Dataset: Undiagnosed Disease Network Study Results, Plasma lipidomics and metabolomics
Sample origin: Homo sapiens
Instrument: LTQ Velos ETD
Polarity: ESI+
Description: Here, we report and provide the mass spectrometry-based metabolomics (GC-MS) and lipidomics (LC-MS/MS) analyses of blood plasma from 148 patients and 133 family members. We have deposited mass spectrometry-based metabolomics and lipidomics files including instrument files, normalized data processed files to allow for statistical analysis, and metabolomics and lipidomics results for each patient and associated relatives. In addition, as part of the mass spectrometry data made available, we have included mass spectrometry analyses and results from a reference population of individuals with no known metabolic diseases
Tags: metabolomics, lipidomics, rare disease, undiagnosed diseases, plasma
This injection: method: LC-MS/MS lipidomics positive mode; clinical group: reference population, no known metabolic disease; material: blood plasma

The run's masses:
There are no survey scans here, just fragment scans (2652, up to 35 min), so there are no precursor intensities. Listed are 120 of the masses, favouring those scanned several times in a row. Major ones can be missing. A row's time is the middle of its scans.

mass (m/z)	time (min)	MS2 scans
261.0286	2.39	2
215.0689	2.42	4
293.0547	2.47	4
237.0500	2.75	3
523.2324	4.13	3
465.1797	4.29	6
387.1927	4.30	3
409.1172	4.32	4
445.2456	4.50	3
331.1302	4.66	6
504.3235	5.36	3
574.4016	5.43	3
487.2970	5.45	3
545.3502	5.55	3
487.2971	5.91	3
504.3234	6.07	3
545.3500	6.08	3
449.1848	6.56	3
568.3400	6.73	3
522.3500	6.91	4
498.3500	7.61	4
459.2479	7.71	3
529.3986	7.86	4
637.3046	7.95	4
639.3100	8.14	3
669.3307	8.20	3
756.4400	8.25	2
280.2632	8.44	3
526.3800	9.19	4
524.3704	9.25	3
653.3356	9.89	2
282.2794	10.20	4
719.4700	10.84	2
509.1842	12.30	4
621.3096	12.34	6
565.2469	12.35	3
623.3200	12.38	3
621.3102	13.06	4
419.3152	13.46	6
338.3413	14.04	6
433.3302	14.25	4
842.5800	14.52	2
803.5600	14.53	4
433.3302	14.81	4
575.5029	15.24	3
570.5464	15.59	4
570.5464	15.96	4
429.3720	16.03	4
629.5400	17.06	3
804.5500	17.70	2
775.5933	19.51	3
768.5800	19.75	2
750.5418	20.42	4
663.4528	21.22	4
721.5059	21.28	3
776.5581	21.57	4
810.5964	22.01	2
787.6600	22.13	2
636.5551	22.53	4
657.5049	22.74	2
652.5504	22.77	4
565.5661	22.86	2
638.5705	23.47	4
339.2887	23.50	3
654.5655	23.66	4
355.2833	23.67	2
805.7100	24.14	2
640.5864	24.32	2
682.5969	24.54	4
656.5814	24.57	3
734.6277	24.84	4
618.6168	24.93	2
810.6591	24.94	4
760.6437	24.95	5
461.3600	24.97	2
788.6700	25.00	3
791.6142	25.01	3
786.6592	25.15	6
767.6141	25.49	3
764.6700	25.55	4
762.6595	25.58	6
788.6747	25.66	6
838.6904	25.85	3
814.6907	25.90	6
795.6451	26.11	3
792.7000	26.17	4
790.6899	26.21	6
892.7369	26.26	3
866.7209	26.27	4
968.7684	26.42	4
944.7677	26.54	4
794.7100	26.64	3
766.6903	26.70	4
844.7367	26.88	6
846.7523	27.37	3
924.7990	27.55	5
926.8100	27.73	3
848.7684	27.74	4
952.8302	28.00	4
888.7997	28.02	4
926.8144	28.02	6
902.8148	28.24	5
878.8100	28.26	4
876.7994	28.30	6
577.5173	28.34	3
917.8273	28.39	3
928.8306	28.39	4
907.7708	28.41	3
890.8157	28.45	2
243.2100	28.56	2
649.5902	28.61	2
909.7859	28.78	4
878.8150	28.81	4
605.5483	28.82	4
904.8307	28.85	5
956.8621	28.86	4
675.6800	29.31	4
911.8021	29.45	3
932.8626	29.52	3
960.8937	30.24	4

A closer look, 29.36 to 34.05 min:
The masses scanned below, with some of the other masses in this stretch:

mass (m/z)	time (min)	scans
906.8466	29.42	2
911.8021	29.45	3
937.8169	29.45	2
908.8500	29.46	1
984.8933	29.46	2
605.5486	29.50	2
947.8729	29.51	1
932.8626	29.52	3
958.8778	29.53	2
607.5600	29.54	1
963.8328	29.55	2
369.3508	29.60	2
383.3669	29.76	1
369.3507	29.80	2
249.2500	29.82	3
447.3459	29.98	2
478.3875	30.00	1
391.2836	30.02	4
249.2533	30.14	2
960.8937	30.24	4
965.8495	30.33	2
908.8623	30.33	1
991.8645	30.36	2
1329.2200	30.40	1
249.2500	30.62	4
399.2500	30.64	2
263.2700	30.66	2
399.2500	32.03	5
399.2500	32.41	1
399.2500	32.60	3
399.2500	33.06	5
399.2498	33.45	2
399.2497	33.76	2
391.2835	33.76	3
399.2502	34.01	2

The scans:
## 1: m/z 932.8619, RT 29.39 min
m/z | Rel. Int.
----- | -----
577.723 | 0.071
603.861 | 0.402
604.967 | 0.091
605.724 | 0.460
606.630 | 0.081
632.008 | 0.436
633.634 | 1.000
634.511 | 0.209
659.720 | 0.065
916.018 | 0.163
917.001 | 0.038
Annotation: Ion formula probably C59H114NO6+.

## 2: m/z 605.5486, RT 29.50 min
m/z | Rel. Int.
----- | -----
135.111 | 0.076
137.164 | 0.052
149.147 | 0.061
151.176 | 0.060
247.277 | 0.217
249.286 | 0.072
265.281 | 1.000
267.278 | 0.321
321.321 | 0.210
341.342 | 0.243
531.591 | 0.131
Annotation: Ion formula probably C39H73O4+.

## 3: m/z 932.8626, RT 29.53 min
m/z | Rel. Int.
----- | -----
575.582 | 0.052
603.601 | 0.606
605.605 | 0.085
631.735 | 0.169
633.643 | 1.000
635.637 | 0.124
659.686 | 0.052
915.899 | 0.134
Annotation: The ion is C59H114NO6+. This scan alone may not settle the call.

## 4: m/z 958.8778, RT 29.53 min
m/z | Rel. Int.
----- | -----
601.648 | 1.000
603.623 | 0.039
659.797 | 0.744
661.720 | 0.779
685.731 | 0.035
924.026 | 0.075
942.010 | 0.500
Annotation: Ion formula probably C61H116NO6+.

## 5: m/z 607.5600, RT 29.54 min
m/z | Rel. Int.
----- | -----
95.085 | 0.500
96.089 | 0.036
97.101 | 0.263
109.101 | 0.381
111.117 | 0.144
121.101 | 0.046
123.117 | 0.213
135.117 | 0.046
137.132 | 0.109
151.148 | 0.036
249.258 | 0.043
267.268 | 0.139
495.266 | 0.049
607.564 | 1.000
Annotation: Low-mass fragments fit 151.148 C11H19+, 137.132 C10H17+, 135.117 C10H15+, 123.117 C9H15+, 121.101 C9H13+, 111.117 C8H15+, 109.101 C8H13+, 97.101 C7H13+, 95.085 C7H11+.

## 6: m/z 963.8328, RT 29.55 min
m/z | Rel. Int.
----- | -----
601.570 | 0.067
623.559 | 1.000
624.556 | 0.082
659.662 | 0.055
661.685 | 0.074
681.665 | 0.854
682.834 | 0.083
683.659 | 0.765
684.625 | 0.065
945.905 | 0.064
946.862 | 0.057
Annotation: The ion is C61H112NaO6+. This scan alone may not settle the call.

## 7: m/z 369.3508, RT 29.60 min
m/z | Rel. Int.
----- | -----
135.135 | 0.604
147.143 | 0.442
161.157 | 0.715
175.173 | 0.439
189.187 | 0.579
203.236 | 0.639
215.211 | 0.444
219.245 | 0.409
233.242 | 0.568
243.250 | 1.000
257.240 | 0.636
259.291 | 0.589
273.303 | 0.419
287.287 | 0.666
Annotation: The ion is C27H45+. This scan alone may not settle the call. Much of the strong signal is not assigned to this ion.

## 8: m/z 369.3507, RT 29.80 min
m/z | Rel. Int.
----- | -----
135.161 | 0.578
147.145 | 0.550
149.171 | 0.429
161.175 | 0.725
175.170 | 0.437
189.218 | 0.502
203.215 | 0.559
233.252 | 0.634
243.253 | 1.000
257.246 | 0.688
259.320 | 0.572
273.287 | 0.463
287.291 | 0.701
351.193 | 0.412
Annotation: Ion formula probably C27H45+. This scan alone may not settle the call. Much of the strong signal is not assigned to this ion.

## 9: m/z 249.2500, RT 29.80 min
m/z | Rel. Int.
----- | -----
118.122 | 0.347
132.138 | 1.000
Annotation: No confident match or formula.

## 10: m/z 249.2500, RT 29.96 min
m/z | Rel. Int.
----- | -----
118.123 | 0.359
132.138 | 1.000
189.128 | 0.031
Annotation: Unknown.

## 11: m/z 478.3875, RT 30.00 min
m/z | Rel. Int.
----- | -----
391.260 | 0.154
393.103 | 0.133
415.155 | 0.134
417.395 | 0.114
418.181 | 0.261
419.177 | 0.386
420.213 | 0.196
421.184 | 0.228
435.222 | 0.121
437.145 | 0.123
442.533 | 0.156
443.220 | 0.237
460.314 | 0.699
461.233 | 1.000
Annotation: Ion formula probably C29H52NO4+. This scan alone may not settle the call.

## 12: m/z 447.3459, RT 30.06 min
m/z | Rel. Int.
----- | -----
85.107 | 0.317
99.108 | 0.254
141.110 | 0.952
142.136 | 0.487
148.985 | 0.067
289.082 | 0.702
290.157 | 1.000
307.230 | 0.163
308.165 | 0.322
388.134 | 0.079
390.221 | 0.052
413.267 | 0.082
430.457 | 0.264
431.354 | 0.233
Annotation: Ion formula probably C28H47O4+. This scan alone may not settle the call. Much of the strong signal is not assigned to this ion.

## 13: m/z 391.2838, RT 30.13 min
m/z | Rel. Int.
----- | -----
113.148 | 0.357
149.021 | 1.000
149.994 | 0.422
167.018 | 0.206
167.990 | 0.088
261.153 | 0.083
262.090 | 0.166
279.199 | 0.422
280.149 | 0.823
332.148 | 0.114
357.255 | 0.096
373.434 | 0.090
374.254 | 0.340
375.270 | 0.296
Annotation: Ion formula probably C24H39O4+. This scan alone may not settle the call. Much of the strong signal is not assigned to this ion.

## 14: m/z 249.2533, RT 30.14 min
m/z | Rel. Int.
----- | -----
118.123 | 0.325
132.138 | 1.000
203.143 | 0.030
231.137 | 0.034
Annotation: Low-mass fragments fit 132.138 C7H18NO+, 118.123 C6H16NO+.

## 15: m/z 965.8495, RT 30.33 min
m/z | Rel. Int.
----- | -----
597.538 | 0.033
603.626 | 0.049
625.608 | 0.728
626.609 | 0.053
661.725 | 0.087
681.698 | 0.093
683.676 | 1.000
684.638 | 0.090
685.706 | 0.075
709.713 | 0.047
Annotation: The ion is C61H114NaO6+. This scan alone may not settle the call.

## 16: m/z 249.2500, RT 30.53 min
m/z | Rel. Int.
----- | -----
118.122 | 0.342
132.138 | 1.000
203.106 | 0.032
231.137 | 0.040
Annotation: No confident match or formula.

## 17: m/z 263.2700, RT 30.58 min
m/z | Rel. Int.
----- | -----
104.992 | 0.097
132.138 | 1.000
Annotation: Ion formula probably C14H35N2O2+.
Assigned peaks: m/z 132.138 C7H18NO+

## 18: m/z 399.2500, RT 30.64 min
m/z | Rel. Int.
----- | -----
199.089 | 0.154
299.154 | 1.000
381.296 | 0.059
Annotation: The ion is C18H40O7P+. This scan alone may not settle the call. Much of the strong signal is not assigned to this ion.

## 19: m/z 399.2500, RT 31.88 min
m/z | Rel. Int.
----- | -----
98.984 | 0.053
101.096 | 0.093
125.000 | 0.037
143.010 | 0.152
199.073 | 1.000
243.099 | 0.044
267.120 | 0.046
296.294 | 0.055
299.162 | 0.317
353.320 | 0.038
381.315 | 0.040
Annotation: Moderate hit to Tri(butoxyethyl)phosphate, CCCCOCCOP(=O)(OCCOCCCC)OCCOCCCC; C18H39O7P as [M+H]+. The formula is firmer than the structure.
Assigned peaks: m/z 299.162 C12H28O6P+; m/z 243.099 C8H20O6P+; m/z 199.073 C6H16O5P+; m/z 143.010 C2H8O5P+; m/z 125.000 C2H6O4P+; m/z 101.096 C6H13O+; m/z 98.984 H4O4P+

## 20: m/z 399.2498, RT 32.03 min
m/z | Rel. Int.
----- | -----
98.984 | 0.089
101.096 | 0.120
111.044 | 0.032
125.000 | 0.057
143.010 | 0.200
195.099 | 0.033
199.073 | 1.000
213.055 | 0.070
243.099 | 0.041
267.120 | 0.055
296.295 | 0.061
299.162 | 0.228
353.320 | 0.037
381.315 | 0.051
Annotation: C18H39O7P, [M+H]+: Tri(butoxyethyl)phosphate or an isomer (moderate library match). CCCCOCCOP(=O)(OCCOCCCC)OCCOCCCC.
Assigned peaks: m/z 299.162 C12H28O6P+; m/z 243.099 C8H20O6P+; m/z 199.073 C6H16O5P+; m/z 143.010 C2H8O5P+; m/z 125.000 C2H6O4P+; m/z 101.096 C6H13O+; m/z 98.984 H4O4P+

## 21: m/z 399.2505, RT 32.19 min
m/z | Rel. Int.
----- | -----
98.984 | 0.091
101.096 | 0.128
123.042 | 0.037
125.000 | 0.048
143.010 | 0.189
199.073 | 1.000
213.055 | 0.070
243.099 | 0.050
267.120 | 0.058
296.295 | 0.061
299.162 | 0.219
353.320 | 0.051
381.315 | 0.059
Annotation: Tentative: Tri(butoxyethyl)phosphate (C18H39O7P, [M+H]+), CCCCOCCOP(=O)(OCCOCCCC)OCCOCCCC, or a close isomer.
Assigned peaks: m/z 299.162 C12H28O6P+; m/z 243.099 C8H20O6P+; m/z 199.073 C6H16O5P+; m/z 143.010 C2H8O5P+; m/z 125.000 C2H6O4P+; m/z 101.096 C6H13O+; m/z 98.984 H4O4P+

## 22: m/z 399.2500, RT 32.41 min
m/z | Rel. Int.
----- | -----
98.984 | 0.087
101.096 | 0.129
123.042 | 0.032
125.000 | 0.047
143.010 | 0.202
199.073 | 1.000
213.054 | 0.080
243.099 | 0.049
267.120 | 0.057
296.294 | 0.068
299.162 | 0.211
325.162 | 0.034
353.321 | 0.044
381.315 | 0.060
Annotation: C18H39O7P, [M+H]+: Tri(butoxyethyl)phosphate or an isomer (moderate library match). CCCCOCCOP(=O)(OCCOCCCC)OCCOCCCC.
Assigned peaks: m/z 299.162 C12H28O6P+; m/z 243.099 C8H20O6P+; m/z 199.073 C6H16O5P+; m/z 143.010 C2H8O5P+; m/z 125.000 C2H6O4P+; m/z 101.096 C6H13O+; m/z 98.984 H4O4P+

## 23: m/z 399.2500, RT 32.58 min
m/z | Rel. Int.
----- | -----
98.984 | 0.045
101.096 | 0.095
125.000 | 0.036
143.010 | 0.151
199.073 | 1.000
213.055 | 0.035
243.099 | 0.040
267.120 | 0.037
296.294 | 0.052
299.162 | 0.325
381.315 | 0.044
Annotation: [M+H]+ of C18H39O7P. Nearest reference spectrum Tri(butoxyethyl)phosphate, CCCCOCCOP(=O)(OCCOCCCC)OCCOCCCC; the fit is partial, so an isomer is as likely.
Assigned peaks: m/z 299.162 C12H28O6P+; m/z 243.099 C8H20O6P+; m/z 199.073 C6H16O5P+; m/z 143.010 C2H8O5P+; m/z 125.000 C2H6O4P+; m/z 101.096 C6H13O+; m/z 98.984 H4O4P+

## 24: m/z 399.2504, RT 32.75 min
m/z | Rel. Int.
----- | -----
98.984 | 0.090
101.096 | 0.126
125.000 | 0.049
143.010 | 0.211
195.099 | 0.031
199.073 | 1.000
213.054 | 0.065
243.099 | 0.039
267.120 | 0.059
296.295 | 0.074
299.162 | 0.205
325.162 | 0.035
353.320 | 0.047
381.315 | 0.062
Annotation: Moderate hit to Tri(butoxyethyl)phosphate, C(COP(=O)(OCCOCCCC)OCCOCCCC)OCCCC; C18H39O7P as [M+H]+. The formula is firmer than the structure.
Assigned peaks: m/z 299.162 C12H28O6P+; m/z 243.099 C8H20O6P+; m/z 199.073 C6H16O5P+; m/z 143.010 C2H8O5P+; m/z 125.000 C2H6O4P+; m/z 101.096 C6H13O+; m/z 98.984 H4O4P+

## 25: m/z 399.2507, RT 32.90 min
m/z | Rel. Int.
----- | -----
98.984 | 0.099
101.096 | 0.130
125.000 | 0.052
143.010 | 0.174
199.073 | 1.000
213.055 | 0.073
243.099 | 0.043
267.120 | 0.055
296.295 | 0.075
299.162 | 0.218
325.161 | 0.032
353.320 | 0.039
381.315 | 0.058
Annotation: Tentative: Tri(butoxyethyl)phosphate (C18H39O7P, [M+H]+), CCCCOCCOP(=O)(OCCOCCCC)OCCOCCCC, or a close isomer.
Assigned peaks: m/z 299.162 C12H28O6P+; m/z 243.099 C8H20O6P+; m/z 199.073 C6H16O5P+; m/z 143.010 C2H8O5P+; m/z 125.000 C2H6O4P+; m/z 101.096 C6H13O+; m/z 98.984 H4O4P+

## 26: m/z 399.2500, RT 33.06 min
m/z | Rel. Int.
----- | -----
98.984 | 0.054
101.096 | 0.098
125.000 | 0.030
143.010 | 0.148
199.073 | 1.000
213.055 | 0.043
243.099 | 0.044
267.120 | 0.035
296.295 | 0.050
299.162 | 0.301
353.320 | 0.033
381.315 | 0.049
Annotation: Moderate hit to Tri(butoxyethyl)phosphate, CCCCOCCOP(=O)(OCCOCCCC)OCCOCCCC; C18H39O7P as [M+H]+. The formula is firmer than the structure.
Assigned peaks: m/z 299.162 C12H28O6P+; m/z 243.099 C8H20O6P+; m/z 199.073 C6H16O5P+; m/z 143.010 C2H8O5P+; m/z 125.000 C2H6O4P+; m/z 101.096 C6H13O+; m/z 98.984 H4O4P+

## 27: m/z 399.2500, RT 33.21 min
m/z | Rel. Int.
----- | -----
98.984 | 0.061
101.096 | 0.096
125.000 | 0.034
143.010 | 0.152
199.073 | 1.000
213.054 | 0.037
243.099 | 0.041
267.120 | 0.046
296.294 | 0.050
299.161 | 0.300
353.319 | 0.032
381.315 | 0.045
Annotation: C18H39O7P, [M+H]+: Tri(butoxyethyl)phosphate or an isomer (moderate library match). CCCCOCCOP(=O)(OCCOCCCC)OCCOCCCC.
Assigned peaks: m/z 299.161 C12H28O6P+; m/z 243.099 C8H20O6P+; m/z 199.073 C6H16O5P+; m/z 143.010 C2H8O5P+; m/z 125.000 C2H6O4P+; m/z 101.096 C6H13O+; m/z 98.984 H4O4P+

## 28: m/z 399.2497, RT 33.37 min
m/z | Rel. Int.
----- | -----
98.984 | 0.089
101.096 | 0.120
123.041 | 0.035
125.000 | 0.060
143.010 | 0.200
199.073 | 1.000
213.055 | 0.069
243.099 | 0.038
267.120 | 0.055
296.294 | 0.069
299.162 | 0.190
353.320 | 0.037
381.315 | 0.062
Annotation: [M+H]+ of C18H39O7P. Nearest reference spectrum Tri(butoxyethyl)phosphate, O(CCCC)CCOP(=O)(OCCOCCCC)OCCOCCCC; the fit is partial, so an isomer is as likely.
Assigned peaks: m/z 299.162 C12H28O6P+; m/z 243.099 C8H20O6P+; m/z 199.073 C6H16O5P+; m/z 143.010 C2H8O5P+; m/z 125.000 C2H6O4P+

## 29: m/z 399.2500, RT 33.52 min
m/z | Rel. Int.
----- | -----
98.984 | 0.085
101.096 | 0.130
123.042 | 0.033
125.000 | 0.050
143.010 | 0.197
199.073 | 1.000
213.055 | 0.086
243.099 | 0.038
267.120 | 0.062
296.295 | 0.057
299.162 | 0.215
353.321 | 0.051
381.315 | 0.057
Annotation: [M+H]+ of C18H39O7P. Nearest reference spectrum Tri(butoxyethyl)phosphate, CCCCOCCOP(=O)(OCCOCCCC)OCCOCCCC; the fit is partial, so an isomer is as likely.
Assigned peaks: m/z 299.162 C12H28O6P+; m/z 243.099 C8H20O6P+; m/z 199.073 C6H16O5P+; m/z 143.010 C2H8O5P+; m/z 125.000 C2H6O4P+; m/z 101.096 C6H13O+; m/z 98.984 H4O4P+

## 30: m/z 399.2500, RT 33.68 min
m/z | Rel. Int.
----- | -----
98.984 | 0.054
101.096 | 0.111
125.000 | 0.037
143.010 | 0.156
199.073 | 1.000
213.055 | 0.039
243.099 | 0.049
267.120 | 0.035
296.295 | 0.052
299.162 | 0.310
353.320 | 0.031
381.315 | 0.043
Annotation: [M+H]+ of C18H39O7P. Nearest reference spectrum Tri(butoxyethyl)phosphate, CCCCOCCOP(=O)(OCCOCCCC)OCCOCCCC; the fit is partial, so an isomer is as likely.
Assigned peaks: m/z 299.162 C12H28O6P+; m/z 243.099 C8H20O6P+; m/z 199.073 C6H16O5P+; m/z 143.010 C2H8O5P+; m/z 125.000 C2H6O4P+; m/z 101.096 C6H13O+; m/z 98.984 H4O4P+

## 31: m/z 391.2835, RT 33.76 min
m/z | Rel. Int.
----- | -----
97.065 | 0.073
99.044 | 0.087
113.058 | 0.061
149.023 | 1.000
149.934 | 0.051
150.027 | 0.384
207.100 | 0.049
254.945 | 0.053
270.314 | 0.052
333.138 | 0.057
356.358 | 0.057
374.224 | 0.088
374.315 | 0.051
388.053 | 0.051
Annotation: The ion is C24H39O4+. Class: Benzene and substituted derivatives.
Assigned peaks: m/z 149.023 C8H5O3+; m/z 99.044 C5H7O2+; m/z 97.065 C6H9O+
Ranked candidates for C24H38O4 [M+H]+: Dioctyl Phthalate, CCCCCCCCOC(=O)c1ccccc1C(=O)OCCCCCCCC (0.06); Diisooctyl phthalate, CC(C)CCCCCOC(=O)c1ccccc1C(=O)OCCCCCC(C)C (0.05); Di-n-2-propylpentylphthalate, CCCC(CCC)COC(=O)c1ccccc1C(=O)OCC(CCC)CCC (0.04); none of these (0.85)

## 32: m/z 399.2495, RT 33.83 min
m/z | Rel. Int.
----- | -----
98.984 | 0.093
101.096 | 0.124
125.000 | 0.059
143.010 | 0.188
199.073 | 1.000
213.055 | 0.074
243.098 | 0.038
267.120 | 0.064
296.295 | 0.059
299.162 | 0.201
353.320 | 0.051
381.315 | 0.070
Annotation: C18H39O7P, [M+H]+: Tri(butoxyethyl)phosphate or an isomer (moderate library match). CCCCOCCOP(=O)(OCCOCCCC)OCCOCCCC.
Assigned peaks: m/z 299.162 C12H28O6P+; m/z 243.098 C8H20O6P+; m/z 199.073 C6H16O5P+; m/z 143.010 C2H8O5P+; m/z 125.000 C2H6O4P+; m/z 101.096 C6H13O+; m/z 98.984 H4O4P+

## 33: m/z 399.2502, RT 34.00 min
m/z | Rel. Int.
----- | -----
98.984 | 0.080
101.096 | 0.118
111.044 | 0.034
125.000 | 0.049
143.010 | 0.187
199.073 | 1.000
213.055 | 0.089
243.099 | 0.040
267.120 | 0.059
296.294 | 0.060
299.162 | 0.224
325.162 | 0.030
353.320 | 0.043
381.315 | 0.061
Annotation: Formula C18H39O7P, ion [M+H]+. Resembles Tri(butoxyethyl)phosphate (CCCCOCCOP(=O)(OCCOCCCC)OCCOCCCC) but not peak for peak; possibly an isomer.
Assigned peaks: m/z 299.162 C12H28O6P+; m/z 243.099 C8H20O6P+; m/z 199.073 C6H16O5P+; m/z 143.010 C2H8O5P+; m/z 125.000 C2H6O4P+; m/z 101.096 C6H13O+; m/z 98.984 H4O4P+

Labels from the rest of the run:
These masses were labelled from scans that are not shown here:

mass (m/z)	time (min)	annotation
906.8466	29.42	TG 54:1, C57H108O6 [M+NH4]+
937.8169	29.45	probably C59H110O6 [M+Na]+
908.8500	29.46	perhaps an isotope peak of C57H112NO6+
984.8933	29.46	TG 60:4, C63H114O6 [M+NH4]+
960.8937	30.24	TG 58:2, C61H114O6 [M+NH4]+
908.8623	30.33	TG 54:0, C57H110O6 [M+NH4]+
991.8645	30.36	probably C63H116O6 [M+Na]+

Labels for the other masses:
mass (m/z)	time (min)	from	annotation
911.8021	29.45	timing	probably [M+Na]+ of the molecule that gives 906.8466 (TG 54:1)
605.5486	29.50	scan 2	tentatively C39H73O4+
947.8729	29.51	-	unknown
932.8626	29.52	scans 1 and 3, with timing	probably [M+NH4]+ of the molecule that gives 937.8169 (C59H110O6)
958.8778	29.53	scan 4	tentatively C61H116NO6+
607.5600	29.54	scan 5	unknown
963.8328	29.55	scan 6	probably C61H112NaO6+
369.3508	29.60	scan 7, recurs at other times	probably C27H45+ (the spectrum may be mixed) (perhaps background, or a peak's tail)
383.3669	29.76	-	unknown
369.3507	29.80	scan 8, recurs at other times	tentatively C27H45+ (the spectrum may be mixed) (perhaps background, or a peak's tail)
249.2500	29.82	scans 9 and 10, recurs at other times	unknown (perhaps background, or a peak's tail)
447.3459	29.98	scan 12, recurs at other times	tentatively C28H47O4+ (the spectrum may be mixed) (perhaps background, or a peak's tail)
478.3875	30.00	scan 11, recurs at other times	tentatively C29H52NO4+ (perhaps background, or a peak's tail)
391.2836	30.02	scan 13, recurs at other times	tentatively C24H39O4+ (the spectrum may be mixed) (perhaps background, or a peak's tail)
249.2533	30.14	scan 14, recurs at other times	unknown (perhaps background, or a peak's tail)
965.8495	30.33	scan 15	probably C61H114NaO6+
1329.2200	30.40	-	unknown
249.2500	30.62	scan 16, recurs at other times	unknown (perhaps background, or a peak's tail)
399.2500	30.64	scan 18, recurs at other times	probably C18H40O7P+ (the spectrum may be mixed) (perhaps background, or a peak's tail)
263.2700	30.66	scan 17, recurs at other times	tentatively C14H35N2O2+ (perhaps background, or a peak's tail)
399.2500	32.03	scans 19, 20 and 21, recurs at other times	tentatively Tri(butoxyethyl)phosphate or an isomer, C18H39O7P [M+H]+, usually a lab contaminant (perhaps background, or a peak's tail)
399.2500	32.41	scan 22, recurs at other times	tentatively Tri(butoxyethyl)phosphate or an isomer, C18H39O7P [M+H]+, usually a lab contaminant (perhaps background, or a peak's tail)
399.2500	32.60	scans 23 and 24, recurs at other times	tentatively Tri(butoxyethyl)phosphate or an isomer, C18H39O7P [M+H]+, usually a lab contaminant (perhaps background, or a peak's tail)
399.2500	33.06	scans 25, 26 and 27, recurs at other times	tentatively Tri(butoxyethyl)phosphate or an isomer, C18H39O7P [M+H]+, usually a lab contaminant (perhaps background, or a peak's tail)
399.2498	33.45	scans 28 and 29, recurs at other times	tentatively Tri(butoxyethyl)phosphate or an isomer, C18H39O7P [M+H]+, usually a lab contaminant (perhaps background, or a peak's tail)
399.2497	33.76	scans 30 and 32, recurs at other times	tentatively Tri(butoxyethyl)phosphate or an isomer, C18H39O7P [M+H]+, usually a lab contaminant (perhaps background, or a peak's tail)
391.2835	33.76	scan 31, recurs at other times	C24H39O4+ (perhaps background, or a peak's tail)
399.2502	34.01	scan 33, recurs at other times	tentatively Tri(butoxyethyl)phosphate or an isomer, C18H39O7P [M+H]+, usually a lab contaminant (perhaps background, or a peak's tail)

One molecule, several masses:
- At 29.42 min, 2 masses probably come from one molecule, TG 54:1 (C57H108O6): 906.8466 [M+NH4]+ and 911.8021 [M+Na]+.
- At 29.45 min, 2 masses probably come from one molecule, C59H110O6: 937.8169 [M+Na]+ and 932.8626 [M+NH4]+.